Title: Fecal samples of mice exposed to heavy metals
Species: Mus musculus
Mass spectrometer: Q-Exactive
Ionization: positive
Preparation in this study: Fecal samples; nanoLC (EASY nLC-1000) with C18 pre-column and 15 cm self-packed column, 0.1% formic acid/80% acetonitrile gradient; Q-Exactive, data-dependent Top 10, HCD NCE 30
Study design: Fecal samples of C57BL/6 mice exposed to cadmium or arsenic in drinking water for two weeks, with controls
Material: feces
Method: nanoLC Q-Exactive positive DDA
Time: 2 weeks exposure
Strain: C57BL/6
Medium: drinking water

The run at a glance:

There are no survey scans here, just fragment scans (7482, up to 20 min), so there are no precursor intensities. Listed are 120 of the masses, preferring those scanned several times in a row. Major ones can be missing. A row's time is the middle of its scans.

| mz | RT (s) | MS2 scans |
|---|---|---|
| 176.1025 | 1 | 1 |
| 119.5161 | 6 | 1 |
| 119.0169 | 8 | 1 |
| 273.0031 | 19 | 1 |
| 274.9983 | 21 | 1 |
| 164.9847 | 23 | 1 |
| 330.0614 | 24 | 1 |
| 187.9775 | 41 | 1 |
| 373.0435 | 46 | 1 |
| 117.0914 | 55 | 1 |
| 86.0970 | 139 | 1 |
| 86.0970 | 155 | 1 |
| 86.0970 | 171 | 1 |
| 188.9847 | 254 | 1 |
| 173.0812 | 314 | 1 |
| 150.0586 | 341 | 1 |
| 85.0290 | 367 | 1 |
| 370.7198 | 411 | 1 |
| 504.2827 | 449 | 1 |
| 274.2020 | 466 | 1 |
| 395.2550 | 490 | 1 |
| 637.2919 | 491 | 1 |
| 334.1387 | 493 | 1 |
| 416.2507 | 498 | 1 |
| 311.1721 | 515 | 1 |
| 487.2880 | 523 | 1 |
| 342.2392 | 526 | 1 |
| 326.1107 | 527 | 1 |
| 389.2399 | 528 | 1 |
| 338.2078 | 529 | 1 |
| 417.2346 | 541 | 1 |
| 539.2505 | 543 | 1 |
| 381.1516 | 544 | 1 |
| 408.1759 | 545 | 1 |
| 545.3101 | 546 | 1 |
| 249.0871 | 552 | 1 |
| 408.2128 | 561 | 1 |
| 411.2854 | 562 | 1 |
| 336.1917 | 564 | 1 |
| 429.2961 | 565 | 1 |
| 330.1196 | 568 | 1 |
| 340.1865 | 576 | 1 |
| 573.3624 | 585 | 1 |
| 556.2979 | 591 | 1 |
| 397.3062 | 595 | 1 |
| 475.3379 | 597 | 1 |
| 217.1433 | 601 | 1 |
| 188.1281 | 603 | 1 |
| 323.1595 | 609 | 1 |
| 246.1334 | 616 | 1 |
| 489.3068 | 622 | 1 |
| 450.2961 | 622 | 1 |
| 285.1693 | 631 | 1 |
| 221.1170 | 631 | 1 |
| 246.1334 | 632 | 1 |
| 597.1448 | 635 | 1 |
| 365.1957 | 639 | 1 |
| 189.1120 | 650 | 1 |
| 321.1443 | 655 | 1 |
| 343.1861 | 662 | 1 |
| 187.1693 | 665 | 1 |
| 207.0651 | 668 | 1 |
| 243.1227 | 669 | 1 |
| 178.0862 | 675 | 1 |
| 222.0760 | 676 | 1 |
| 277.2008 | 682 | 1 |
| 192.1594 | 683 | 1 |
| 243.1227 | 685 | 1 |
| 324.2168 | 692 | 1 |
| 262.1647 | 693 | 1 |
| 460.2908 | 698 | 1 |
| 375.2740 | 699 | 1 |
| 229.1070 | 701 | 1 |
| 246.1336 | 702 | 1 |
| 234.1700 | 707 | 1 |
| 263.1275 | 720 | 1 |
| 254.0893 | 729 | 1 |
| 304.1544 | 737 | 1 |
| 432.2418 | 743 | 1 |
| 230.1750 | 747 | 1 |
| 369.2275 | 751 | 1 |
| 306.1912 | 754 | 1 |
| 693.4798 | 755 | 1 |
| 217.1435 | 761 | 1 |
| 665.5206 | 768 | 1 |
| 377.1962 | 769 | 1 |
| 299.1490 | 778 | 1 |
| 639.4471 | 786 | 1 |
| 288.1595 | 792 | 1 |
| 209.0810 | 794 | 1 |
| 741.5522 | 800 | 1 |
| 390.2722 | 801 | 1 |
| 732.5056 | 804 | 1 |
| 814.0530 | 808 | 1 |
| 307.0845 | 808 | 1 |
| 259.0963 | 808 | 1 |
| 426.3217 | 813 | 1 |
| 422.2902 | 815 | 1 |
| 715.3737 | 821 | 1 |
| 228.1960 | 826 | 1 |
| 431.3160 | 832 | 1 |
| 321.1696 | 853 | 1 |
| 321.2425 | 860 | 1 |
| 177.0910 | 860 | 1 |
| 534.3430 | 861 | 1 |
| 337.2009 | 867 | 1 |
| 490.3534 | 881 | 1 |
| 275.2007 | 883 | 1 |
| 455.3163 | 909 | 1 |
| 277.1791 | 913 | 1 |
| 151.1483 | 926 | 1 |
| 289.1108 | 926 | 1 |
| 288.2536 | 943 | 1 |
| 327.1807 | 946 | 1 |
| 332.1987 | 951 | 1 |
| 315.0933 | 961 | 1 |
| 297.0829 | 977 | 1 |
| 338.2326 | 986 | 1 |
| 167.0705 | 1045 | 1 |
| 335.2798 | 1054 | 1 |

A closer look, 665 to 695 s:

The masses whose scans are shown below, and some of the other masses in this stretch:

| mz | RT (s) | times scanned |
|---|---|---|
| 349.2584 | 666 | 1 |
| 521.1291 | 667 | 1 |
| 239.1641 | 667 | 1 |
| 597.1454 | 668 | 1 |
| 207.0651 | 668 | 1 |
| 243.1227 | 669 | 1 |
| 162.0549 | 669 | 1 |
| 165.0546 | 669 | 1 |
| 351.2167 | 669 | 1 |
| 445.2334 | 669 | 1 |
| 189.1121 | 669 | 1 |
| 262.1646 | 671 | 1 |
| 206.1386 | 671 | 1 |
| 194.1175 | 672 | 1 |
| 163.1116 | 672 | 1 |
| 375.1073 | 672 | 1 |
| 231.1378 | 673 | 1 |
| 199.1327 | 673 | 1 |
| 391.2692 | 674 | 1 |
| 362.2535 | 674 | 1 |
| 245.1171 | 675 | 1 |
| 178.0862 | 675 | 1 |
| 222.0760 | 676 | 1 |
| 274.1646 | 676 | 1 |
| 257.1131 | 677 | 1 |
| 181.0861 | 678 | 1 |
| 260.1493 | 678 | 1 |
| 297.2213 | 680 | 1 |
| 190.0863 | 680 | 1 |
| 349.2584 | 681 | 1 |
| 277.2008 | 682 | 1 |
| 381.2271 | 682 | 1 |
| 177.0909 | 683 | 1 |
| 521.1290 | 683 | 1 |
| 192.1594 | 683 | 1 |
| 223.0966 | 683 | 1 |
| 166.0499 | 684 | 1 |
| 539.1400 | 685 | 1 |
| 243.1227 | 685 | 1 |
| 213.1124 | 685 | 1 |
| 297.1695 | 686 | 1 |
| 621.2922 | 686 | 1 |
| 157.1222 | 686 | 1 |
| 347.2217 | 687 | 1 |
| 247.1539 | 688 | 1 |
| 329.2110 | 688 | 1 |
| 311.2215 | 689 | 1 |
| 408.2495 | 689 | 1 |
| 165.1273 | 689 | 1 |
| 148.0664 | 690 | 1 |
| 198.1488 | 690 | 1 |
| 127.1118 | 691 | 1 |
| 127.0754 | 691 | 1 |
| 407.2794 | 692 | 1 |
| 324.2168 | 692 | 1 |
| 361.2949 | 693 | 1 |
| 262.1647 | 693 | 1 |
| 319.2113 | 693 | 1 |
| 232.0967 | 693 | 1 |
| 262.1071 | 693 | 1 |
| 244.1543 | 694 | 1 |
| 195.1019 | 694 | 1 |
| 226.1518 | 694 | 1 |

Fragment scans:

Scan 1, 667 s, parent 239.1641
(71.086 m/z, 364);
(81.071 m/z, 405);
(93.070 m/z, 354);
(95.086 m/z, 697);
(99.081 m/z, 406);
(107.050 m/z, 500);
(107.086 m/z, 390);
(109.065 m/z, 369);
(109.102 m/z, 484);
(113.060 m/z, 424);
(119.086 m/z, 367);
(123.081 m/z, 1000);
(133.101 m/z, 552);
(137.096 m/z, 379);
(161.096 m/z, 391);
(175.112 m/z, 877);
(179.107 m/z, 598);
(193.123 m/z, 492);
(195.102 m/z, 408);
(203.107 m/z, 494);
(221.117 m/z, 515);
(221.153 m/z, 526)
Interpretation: Ion formula C14H23O3+; adduct and structure open. (p = 0.99).
Fragment ions:
221.153 = C14H21O2+
195.102 = C11H15O3+
193.123 = C12H17O2+
179.107 = C11H15O2+
175.112 = C12H15O+
161.096 = C11H13O+
137.096 = C9H13O+
133.101 = C10H13+
123.081 = C8H11O+
119.086 = C9H11+
113.060 = C6H9O2+
109.102 = C8H13+
109.065 = C7H9O+
107.086 = C8H11+
107.050 = C7H7O+
99.081 = C6H11O+
95.086 = C7H11+
93.070 = C7H9+
81.071 = C6H9+
71.086 = C5H11+

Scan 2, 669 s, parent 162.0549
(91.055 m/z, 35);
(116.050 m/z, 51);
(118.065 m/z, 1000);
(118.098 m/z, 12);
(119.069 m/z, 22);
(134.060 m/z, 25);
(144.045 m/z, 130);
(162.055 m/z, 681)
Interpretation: C9H7NO2, seen as [M+H]+. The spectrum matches Indole-3-carboxylic acid, O=C(O)c1c[nH]c2ccccc12 (MSI level 2). Stereochemistry is not determined.
Fragment ions:
162.055 = C9H8NO2+ (precursor)
144.045 = C9H6NO+
134.060 = C8H8NO+
118.065 = C8H8N+
116.050 = C8H6N+
91.055 = C7H7+

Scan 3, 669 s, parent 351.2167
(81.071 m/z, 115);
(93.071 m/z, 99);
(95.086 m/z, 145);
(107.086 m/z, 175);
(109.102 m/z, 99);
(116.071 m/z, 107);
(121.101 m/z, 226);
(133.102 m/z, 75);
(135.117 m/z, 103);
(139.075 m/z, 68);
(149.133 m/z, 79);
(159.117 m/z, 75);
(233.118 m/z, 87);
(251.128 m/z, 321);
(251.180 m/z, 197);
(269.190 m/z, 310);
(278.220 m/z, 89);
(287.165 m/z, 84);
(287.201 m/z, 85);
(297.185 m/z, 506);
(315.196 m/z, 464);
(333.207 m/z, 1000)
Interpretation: Ion formula C20H31O5+; adduct and structure open. (p = 1.00).
Fragment ions:
333.207 = C20H29O4+
315.196 = C20H27O3+
297.185 = C20H25O2+
287.201 = C19H27O2+
287.165 = C18H23O3+
269.190 = C19H25O+
251.180 = C19H23+
251.128 = C14H19O4+
233.118 = C14H17O3+
159.117 = C12H15+
149.133 = C11H17+
139.075 = C8H11O2+
135.117 = C10H15+
133.102 = C10H13+
121.101 = C9H13+
109.102 = C8H13+
107.086 = C8H11+
95.086 = C7H11+
93.071 = C7H9+
81.071 = C6H9+

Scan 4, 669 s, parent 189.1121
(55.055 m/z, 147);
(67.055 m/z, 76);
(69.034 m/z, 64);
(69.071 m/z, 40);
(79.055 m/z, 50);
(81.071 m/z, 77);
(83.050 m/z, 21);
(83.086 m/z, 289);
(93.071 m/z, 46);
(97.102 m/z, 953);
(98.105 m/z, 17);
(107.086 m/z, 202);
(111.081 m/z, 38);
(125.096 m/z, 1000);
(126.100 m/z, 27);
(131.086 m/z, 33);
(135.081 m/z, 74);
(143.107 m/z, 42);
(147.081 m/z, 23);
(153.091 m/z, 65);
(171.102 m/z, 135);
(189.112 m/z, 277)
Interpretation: Level 2: Azelaic acid | C9H16O4 | [M+H]+ | O=C(O)CCCCCCCC(=O)O Shorthand FA 9:1;O2.
Fragment ions:
189.112 = C9H17O4+ (precursor)
171.102 = C9H15O3+
153.091 = C9H13O2+
143.107 = C8H15O2+
135.081 = C9H11O+
125.096 = C8H13O+
111.081 = C7H11O+
107.086 = C8H11+
97.102 = C7H13+
93.071 = C7H9+
83.086 = C6H11+
83.050 = C5H7O+
81.071 = C6H9+
79.055 = C6H7+
69.071 = C5H9+
69.034 = C4H5O+
67.055 = C5H7+
55.055 = C4H7+

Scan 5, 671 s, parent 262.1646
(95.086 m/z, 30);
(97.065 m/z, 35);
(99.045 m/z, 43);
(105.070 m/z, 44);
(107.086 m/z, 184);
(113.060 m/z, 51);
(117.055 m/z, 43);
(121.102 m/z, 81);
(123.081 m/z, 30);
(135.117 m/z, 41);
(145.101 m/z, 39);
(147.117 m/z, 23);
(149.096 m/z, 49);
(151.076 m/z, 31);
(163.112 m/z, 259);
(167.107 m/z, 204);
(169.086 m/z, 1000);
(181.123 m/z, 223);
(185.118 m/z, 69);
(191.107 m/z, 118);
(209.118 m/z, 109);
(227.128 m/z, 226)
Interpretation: C12H24NO5+; most likely C12H20O5 as [M+NH4]+. No structure assigned. (p = 0.98).
Fragment ions:
227.128 = C12H19O4+
209.118 = C12H17O3+
191.107 = C12H15O2+
185.118 = C10H17O3+
181.123 = C11H17O2+
169.086 = C9H13O3+
167.107 = C10H15O2+
163.112 = C11H15O+
149.096 = C10H13O+
135.117 = C10H15+
121.102 = C9H13+
117.055 = C5H9O3+
113.060 = C6H9O2+
107.086 = C8H11+
105.070 = C8H9+
99.045 = C5H7O2+

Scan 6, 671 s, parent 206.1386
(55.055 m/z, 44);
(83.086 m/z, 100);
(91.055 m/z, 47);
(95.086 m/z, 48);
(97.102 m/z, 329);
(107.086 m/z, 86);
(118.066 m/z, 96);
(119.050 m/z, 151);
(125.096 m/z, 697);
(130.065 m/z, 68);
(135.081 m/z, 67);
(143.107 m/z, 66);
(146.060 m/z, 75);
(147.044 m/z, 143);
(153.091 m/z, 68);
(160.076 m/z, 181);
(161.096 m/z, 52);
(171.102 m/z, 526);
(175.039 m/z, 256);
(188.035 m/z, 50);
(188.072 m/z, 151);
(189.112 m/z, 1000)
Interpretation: Appears at about the same time as scan 4, and the two masses fit one molecule, C9H16O4, as [M+H]+ there and [M+NH4]+ here. That would make the ion C9H20NO4+.
Ranked candidates for C9H16O4 [M+NH4]+:
Azelaic acid, O=C(O)CCCCCCCC(=O)O 0.28
something else 0.72
Fragment ions:
189.112 = C9H17O4+
171.102 = C9H15O3+
153.091 = C9H13O2+
143.107 = C8H15O2+
135.081 = C9H11O+
125.096 = C8H13O+
107.086 = C8H11+
97.102 = C7H13+
95.086 = C7H11+
91.055 = C7H7+
83.086 = C6H11+
55.055 = C4H7+

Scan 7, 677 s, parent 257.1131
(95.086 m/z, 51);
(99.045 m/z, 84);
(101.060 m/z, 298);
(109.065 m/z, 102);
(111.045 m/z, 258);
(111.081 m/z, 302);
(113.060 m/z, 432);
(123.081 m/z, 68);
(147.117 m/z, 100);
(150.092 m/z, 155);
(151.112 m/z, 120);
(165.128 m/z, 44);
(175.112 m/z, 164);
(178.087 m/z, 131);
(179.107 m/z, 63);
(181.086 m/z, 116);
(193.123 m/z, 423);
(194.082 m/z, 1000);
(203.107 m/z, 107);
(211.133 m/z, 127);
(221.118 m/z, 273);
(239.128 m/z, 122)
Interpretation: Tentative composition C11H17N2O5+. This ion alone may not settle the call. (p = 0.78).
Fragment ions:
194.082 = C10H12NO3+
181.086 = C10H13O3+
178.087 = C10H12NO2+
151.112 = C10H15O+
150.092 = C9H12NO+
123.081 = C8H11O+
113.060 = C6H9O2+
111.081 = C7H11O+
111.045 = C6H7O2+
109.065 = C7H9O+
101.060 = C5H9O2+
99.045 = C5H7O2+
95.086 = C7H11+

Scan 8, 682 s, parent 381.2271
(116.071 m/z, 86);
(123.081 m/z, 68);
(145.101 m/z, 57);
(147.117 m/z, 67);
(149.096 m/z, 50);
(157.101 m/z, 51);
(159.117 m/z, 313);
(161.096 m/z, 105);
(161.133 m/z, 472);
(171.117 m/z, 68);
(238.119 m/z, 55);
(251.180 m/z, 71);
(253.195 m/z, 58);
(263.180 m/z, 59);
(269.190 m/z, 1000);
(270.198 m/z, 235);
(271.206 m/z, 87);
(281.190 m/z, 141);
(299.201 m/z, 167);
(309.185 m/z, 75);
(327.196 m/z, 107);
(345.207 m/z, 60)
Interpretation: C21H33O6+; most likely C21H32O6 as [M+H]+. No structure assigned. (p = 0.89).
Ranked candidates for C21H32O6 [M+H]+:
CC12CCC(O)CC1CCC1C2C(=O)CC2(C)C1CCC2(O)C(O)C(=O)O 0.22
CC12CCC(=O)CC1CCC1C3CC(O)C(C(O)C(=O)O)C3(C)CC(O)C12 0.05
CC12CCC(O)CC1C(O)CC1C2C(=O)CC2(C)C1CCC2(O)C(=O)CO 0.04
something else 0.69
Fragment ions:
345.207 = C21H29O4+
327.196 = C21H27O3+
309.185 = C21H25O2+
299.201 = C20H27O2+
281.190 = C20H25O+
271.206 = C19H27O+
270.198 = C19H26O+•
269.190 = C19H25O+
263.180 = C20H23+
253.195 = C19H25+
251.180 = C19H23+
171.117 = C13H15+
161.133 = C12H17+
161.096 = C11H13O+
159.117 = C12H15+
157.101 = C12H13+
149.096 = C10H13O+
147.117 = C11H15+
145.101 = C11H13+
123.081 = C8H11O+

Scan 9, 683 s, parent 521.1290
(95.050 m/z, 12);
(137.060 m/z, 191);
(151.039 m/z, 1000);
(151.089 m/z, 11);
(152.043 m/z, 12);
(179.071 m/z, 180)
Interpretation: Tentative composition C24H25O13+. (p = 0.60).
Fragment ions:
179.071 = C10H11O3+
151.039 = C8H7O3+
137.060 = C8H9O2+

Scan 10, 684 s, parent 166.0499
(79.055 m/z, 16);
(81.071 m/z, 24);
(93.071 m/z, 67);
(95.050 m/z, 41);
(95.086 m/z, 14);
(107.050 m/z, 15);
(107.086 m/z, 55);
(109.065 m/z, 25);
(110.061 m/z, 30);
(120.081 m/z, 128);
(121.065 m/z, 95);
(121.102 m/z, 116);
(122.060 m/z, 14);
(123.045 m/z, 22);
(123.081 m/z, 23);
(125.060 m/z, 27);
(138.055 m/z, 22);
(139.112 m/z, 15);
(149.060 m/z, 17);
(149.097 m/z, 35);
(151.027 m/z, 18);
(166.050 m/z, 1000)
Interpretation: Tentative composition C8H8NO3+.

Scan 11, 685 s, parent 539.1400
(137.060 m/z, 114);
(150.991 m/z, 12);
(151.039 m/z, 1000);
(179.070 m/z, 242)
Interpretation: Tentative composition C24H27O14+. (p = 0.65).
Ranked candidates for C24H26O14 [M+H]+:
Tarenninoside G, COc1cc(C(=O)OC2C(O)C(CO)OC(OC3OC=C(C(=O)O)C4CC=C(C(=O)O)C34)C2O)ccc1O 0.09
Tarenninoside C, COc1cc(C(=O)OCC2OC(OC3OC=C(C(=O)O)C4CC=C(C(=O)O)C34)C(O)C(O)C2O)ccc1O 0.09
something else 0.82
Fragment ions:
179.070 = C10H11O3+
151.039 = C8H7O3+
137.060 = C8H9O2+

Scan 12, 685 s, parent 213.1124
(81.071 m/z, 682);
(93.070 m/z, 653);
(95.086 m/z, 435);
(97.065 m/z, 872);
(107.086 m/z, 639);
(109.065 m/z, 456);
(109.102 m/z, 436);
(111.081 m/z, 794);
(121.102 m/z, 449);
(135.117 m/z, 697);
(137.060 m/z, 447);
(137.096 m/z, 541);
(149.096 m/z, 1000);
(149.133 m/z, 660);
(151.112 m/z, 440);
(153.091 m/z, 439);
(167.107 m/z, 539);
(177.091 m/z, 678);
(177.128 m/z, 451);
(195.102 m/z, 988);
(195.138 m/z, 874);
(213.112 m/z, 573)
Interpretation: C11H17O4+; most likely C11H16O4 as [M+H]+. No structure assigned. (p = 0.72).
Fragment ions:
213.112 = C11H17O4+ (precursor)
195.102 = C11H15O3+
177.091 = C11H13O2+
167.107 = C10H15O2+
153.091 = C9H13O2+
151.112 = C10H15O+
149.096 = C10H13O+
137.096 = C9H13O+
137.060 = C8H9O2+
135.117 = C10H15+
121.102 = C9H13+
111.081 = C7H11O+
109.102 = C8H13+
109.065 = C7H9O+
107.086 = C8H11+
97.065 = C6H9O+
95.086 = C7H11+
93.070 = C7H9+
81.071 = C6H9+

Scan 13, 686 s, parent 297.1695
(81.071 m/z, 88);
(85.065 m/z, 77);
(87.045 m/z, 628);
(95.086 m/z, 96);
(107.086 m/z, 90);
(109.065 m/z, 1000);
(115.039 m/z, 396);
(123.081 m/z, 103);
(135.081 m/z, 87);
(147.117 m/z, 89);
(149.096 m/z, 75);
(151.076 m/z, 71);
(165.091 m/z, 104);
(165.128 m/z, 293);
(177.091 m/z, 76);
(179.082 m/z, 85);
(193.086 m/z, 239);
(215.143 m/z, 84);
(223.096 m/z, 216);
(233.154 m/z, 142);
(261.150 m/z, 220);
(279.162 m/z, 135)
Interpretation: Tentative composition C16H25O5+. A better scan would help confirm this. (p = 0.72).
Fragment ions:
261.150 = C16H21O3+
233.154 = C15H21O2+
215.143 = C15H19O+
193.086 = C11H13O3+
177.091 = C11H13O2+
165.128 = C11H17O+
165.091 = C10H13O2+
151.076 = C9H11O2+
149.096 = C10H13O+
147.117 = C11H15+
135.081 = C9H11O+
123.081 = C8H11O+
115.039 = C5H7O3+
109.065 = C7H9O+
107.086 = C8H11+
95.086 = C7H11+
87.045 = C4H7O2+
85.065 = C5H9O+
81.071 = C6H9+

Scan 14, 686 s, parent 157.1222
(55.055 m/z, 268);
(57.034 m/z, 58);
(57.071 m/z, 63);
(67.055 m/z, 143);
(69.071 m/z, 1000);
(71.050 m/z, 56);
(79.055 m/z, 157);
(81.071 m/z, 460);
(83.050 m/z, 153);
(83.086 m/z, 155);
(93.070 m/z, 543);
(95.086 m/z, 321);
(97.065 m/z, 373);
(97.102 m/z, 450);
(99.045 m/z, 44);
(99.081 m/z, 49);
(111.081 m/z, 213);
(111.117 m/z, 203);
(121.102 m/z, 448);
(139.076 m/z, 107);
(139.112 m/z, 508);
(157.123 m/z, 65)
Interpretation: Tentatively Delta-nonalactone, CCCCC1CCCC(=O)O1 or a related isomer (C9H16O2, [M+H]+). (p = 0.50). Class: Lactones.
Ranked candidates for C9H16O2 [M+H]+:
Delta-nonalactone, CCCCC1CCCC(=O)O1 0.14
-Nonanolactone, CCCCCC1CCC(=O)O1 0.14
3-Methyl-4-octanolide, CCCCC1OC(=O)CC1C 0.05
4-Hydroxynonenal, CCCCCC(O)C=CC=O 0.03
something else 0.64
Fragment ions:
157.123 = C9H17O2+ (precursor)
139.112 = C9H15O+
121.102 = C9H13+
111.117 = C8H15+
111.081 = C7H11O+
99.081 = C6H11O+
99.045 = C5H7O2+
97.102 = C7H13+
97.065 = C6H9O+
95.086 = C7H11+
93.070 = C7H9+
83.086 = C6H11+
83.050 = C5H7O+
81.071 = C6H9+
79.055 = C6H7+
71.050 = C4H7O+
69.071 = C5H9+
67.055 = C5H7+
57.071 = C4H9+
57.034 = C3H5O+
55.055 = C4H7+

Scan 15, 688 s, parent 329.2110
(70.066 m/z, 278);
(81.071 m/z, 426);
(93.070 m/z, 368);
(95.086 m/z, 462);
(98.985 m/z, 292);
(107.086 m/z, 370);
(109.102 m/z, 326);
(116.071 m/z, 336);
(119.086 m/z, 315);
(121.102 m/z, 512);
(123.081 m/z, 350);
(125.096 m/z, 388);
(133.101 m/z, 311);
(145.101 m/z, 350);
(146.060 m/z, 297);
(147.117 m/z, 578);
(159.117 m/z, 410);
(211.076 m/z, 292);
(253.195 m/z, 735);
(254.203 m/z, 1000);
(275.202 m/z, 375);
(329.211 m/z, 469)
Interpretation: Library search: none. No formula scored well. Low-mass fragments fit 159.117 C12H15+, 147.117 C11H15+, 145.101 C11H13+, 133.101 C10H13+, 121.102 C9H13+, 119.086 C9H11+, 116.071 C5H10NO2+, 109.102 C8H13+, 107.086 C8H11+, 95.086 C7H11+, 93.070 C7H9+, 81.071 C6H9+, 70.066 C4H8N+. Commonly read as 70.066 (proline immonium), though other structures fit.

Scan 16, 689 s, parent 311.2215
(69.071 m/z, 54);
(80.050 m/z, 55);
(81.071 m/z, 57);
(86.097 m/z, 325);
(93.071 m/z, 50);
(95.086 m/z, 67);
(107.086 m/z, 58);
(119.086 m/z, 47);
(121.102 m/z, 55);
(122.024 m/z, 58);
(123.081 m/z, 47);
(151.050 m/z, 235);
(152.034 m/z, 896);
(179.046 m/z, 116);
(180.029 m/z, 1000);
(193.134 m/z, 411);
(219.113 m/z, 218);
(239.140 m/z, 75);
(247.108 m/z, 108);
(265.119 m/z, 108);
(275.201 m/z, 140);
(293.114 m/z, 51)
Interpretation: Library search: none. No formula scored well. Mass differences fit 2 H2O to 275.201. Low-mass fragments fit 121.102 C9H13+, 107.086 C8H11+, 95.086 C7H11+, 86.097 C5H12N+, 81.071 C6H9+, 80.050 C5H6N+, 69.071 C5H9+. Commonly read as 86.097 (leucine or isoleucine immonium), though other structures fit.

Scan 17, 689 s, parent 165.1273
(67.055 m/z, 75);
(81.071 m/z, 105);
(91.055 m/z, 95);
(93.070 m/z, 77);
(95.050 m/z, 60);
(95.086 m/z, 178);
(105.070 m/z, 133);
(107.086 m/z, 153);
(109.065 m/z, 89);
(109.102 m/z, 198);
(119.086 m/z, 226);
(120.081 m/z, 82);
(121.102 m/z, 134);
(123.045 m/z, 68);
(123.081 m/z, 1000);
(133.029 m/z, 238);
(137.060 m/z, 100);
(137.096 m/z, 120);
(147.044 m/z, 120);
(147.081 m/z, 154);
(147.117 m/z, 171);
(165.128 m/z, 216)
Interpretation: C11H17O+; most likely C11H16O as [M+H]+. No structure assigned. (p = 0.74).
Ranked candidates for C11H16O [M+H]+:
bicyclo[5.3.1]undec-7-en-2-one, O=C1CCCCC2=CCCC1C2 0.10
something else 0.90
Fragment ions:
165.128 = C11H17O+ (precursor)
147.117 = C11H15+
137.096 = C9H13O+
123.081 = C8H11O+
121.102 = C9H13+
119.086 = C9H11+
109.102 = C8H13+
109.065 = C7H9O+
107.086 = C8H11+
105.070 = C8H9+
95.086 = C7H11+
95.050 = C6H7O+
93.070 = C7H9+
91.055 = C7H7+
81.071 = C6H9+
67.055 = C5H7+

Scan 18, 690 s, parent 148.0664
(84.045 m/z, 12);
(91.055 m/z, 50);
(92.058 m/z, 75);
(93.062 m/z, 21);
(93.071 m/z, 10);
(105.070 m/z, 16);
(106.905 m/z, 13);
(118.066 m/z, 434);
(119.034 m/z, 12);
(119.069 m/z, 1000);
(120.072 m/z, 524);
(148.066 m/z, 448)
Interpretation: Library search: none. No formula scored well. Mass differences fit CO to 120.072.

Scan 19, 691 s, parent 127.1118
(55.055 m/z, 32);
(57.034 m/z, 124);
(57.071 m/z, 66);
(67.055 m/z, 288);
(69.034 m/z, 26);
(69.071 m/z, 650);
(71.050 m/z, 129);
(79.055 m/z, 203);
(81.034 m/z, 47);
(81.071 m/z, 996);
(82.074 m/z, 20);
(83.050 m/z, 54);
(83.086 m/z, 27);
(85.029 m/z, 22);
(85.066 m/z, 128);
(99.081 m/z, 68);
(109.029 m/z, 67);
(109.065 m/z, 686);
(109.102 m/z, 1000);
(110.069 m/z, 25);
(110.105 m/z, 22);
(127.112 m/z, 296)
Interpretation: C8H15O+; most likely C8H14O as [M+H]+. No structure assigned. (p = 0.86).
Fragment ions:
127.112 = C8H15O+ (precursor)
109.102 = C8H13+
99.081 = C6H11O+
85.066 = C5H9O+
83.050 = C5H7O+
81.071 = C6H9+
79.055 = C6H7+
71.050 = C4H7O+
69.071 = C5H9+
67.055 = C5H7+
57.071 = C4H9+
57.034 = C3H5O+

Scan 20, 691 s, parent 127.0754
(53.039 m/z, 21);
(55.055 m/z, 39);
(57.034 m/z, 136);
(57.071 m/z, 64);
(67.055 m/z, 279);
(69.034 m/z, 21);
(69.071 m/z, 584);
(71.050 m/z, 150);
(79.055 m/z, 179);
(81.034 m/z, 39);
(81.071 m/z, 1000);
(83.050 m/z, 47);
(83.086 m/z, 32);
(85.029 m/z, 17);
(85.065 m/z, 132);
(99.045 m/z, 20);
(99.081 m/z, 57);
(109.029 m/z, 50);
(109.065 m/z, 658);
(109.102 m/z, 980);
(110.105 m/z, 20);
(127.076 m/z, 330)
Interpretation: C7H11O2+; most likely C7H10O2 as [M+H]+. No structure assigned. (p = 0.88).
Fragment ions:
127.076 = C7H11O2+ (precursor)
109.065 = C7H9O+
99.081 = C6H11O+
85.065 = C5H9O+
83.050 = C5H7O+
81.071 = C6H9+
79.055 = C6H7+
71.050 = C4H7O+
69.071 = C5H9+
67.055 = C5H7+
57.071 = C4H9+
57.034 = C3H5O+

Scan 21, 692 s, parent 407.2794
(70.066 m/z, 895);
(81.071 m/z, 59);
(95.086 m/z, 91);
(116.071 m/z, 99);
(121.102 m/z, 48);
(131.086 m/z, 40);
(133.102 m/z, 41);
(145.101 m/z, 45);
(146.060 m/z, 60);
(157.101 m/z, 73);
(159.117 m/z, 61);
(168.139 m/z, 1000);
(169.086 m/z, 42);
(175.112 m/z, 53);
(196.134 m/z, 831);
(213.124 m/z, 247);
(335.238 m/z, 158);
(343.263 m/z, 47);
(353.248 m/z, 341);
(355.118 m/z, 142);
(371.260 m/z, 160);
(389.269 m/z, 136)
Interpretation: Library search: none. No formula scored well. Mass differences fit H2O to 389.269, 2 H2O to 371.260, 3 H2O to 353.248. Low-mass fragments fit 159.117 C12H15+, 157.101 C12H13+, 116.071 C5H10NO2+, 95.086 C7H11+, 81.071 C6H9+, 70.066 C4H8N+. Commonly read as 70.066 (proline immonium), though other structures fit.

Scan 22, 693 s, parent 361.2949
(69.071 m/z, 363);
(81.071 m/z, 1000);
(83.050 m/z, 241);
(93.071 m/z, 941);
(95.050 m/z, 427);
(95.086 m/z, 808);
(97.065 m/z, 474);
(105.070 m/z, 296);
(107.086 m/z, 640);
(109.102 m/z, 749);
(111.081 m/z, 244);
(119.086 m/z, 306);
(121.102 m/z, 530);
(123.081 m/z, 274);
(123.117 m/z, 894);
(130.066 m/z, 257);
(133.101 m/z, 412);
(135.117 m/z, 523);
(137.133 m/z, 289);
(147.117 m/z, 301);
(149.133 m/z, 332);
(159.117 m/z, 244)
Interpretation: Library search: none. No formula scored well. Low-mass fragments fit 159.117 C12H15+, 149.133 C11H17+, 147.117 C11H15+, 137.133 C10H17+, 135.117 C10H15+, 133.101 C10H13+, 130.066 C9H8N+, 123.117 C9H15+, 121.102 C9H13+, 119.086 C9H11+, 109.102 C8H13+, 107.086 C8H11+, 105.070 C8H9+, 97.065 C6H9O+, 95.086 C7H11+, 95.050 C6H7O+, 93.071 C7H9+, 83.050 C5H7O+, 81.071 C6H9+, 69.071 C5H9+. Commonly read as 130.066 (indole methylene), though other structures fit.

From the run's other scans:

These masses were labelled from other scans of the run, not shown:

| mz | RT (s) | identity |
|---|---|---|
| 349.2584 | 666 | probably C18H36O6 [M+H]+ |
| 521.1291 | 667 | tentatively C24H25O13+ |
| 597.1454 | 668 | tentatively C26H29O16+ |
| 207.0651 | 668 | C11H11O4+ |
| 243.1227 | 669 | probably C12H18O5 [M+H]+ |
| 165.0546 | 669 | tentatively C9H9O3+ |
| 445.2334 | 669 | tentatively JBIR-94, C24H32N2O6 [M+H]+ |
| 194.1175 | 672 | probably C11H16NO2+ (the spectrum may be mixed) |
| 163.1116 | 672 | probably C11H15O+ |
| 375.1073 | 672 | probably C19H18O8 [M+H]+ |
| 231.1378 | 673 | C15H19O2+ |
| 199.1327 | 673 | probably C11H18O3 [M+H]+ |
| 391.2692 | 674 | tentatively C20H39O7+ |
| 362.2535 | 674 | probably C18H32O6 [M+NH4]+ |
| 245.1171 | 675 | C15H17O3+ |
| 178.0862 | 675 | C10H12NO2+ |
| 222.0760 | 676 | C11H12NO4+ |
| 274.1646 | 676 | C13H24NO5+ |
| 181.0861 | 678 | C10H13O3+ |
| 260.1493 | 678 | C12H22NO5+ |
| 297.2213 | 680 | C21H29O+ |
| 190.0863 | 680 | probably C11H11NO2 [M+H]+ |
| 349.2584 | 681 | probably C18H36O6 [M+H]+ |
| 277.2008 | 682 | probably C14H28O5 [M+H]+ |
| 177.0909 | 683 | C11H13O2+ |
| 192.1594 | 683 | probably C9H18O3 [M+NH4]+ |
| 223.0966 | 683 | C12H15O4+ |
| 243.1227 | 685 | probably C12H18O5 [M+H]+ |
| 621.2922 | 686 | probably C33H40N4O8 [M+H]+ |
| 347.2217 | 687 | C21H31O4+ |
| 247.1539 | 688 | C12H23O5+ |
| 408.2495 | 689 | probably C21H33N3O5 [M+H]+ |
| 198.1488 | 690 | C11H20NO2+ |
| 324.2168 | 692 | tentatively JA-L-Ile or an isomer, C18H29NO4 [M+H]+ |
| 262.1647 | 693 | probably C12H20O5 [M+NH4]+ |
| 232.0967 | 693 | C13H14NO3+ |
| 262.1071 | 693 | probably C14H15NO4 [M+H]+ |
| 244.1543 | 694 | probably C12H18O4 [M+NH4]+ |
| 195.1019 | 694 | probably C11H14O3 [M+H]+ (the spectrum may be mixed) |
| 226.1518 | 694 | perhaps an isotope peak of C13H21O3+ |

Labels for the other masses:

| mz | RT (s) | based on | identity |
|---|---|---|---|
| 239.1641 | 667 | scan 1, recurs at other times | C14H23O3+ (perhaps background, or a peak's tail) |
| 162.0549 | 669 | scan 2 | putatively Indole-3-carboxylic acid, C9H7NO2 [M+H]+ |
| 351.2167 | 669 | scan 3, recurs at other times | C20H31O5+ (perhaps background, or a peak's tail) |
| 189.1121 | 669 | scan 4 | putatively Azelaic acid, C9H16O4 [M+H]+ |
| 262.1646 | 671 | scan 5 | probably C12H20O5 [M+NH4]+ |
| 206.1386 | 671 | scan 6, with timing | probably [M+NH4]+ of the molecule that gives 189.1121 (putatively Azelaic acid) |
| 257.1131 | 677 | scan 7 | tentatively C11H17N2O5+ |
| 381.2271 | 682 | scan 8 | probably C21H32O6 [M+H]+ |
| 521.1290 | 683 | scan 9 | tentatively C24H25O13+ |
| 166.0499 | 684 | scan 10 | tentatively C8H8NO3+ |
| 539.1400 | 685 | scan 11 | tentatively C24H27O14+ |
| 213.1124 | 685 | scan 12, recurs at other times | probably C11H16O4 [M+H]+ (perhaps background, or a peak's tail) |
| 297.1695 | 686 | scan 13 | tentatively C16H25O5+ |
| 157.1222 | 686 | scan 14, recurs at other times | tentatively Delta-nonalactone or an isomer, C9H16O2 [M+H]+ (perhaps background, or a peak's tail) |
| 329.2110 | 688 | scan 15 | no label |
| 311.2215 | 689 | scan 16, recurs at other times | no label (perhaps background, or a peak's tail) |
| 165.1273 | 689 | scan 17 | probably C11H16O [M+H]+ |
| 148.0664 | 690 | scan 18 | no label |
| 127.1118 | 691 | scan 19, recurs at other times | probably C8H14O [M+H]+ (perhaps background, or a peak's tail) |
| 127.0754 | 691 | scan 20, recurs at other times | probably C7H10O2 [M+H]+ (perhaps background, or a peak's tail) |
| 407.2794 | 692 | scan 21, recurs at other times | no label (perhaps background, or a peak's tail) |
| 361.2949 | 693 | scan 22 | no label |
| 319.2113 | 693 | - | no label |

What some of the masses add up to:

- At 669 s, 2 masses probably come from one molecule, putatively Azelaic acid (C9H16O4): 189.1121 [M+H]+ and 206.1386 [M+NH4]+.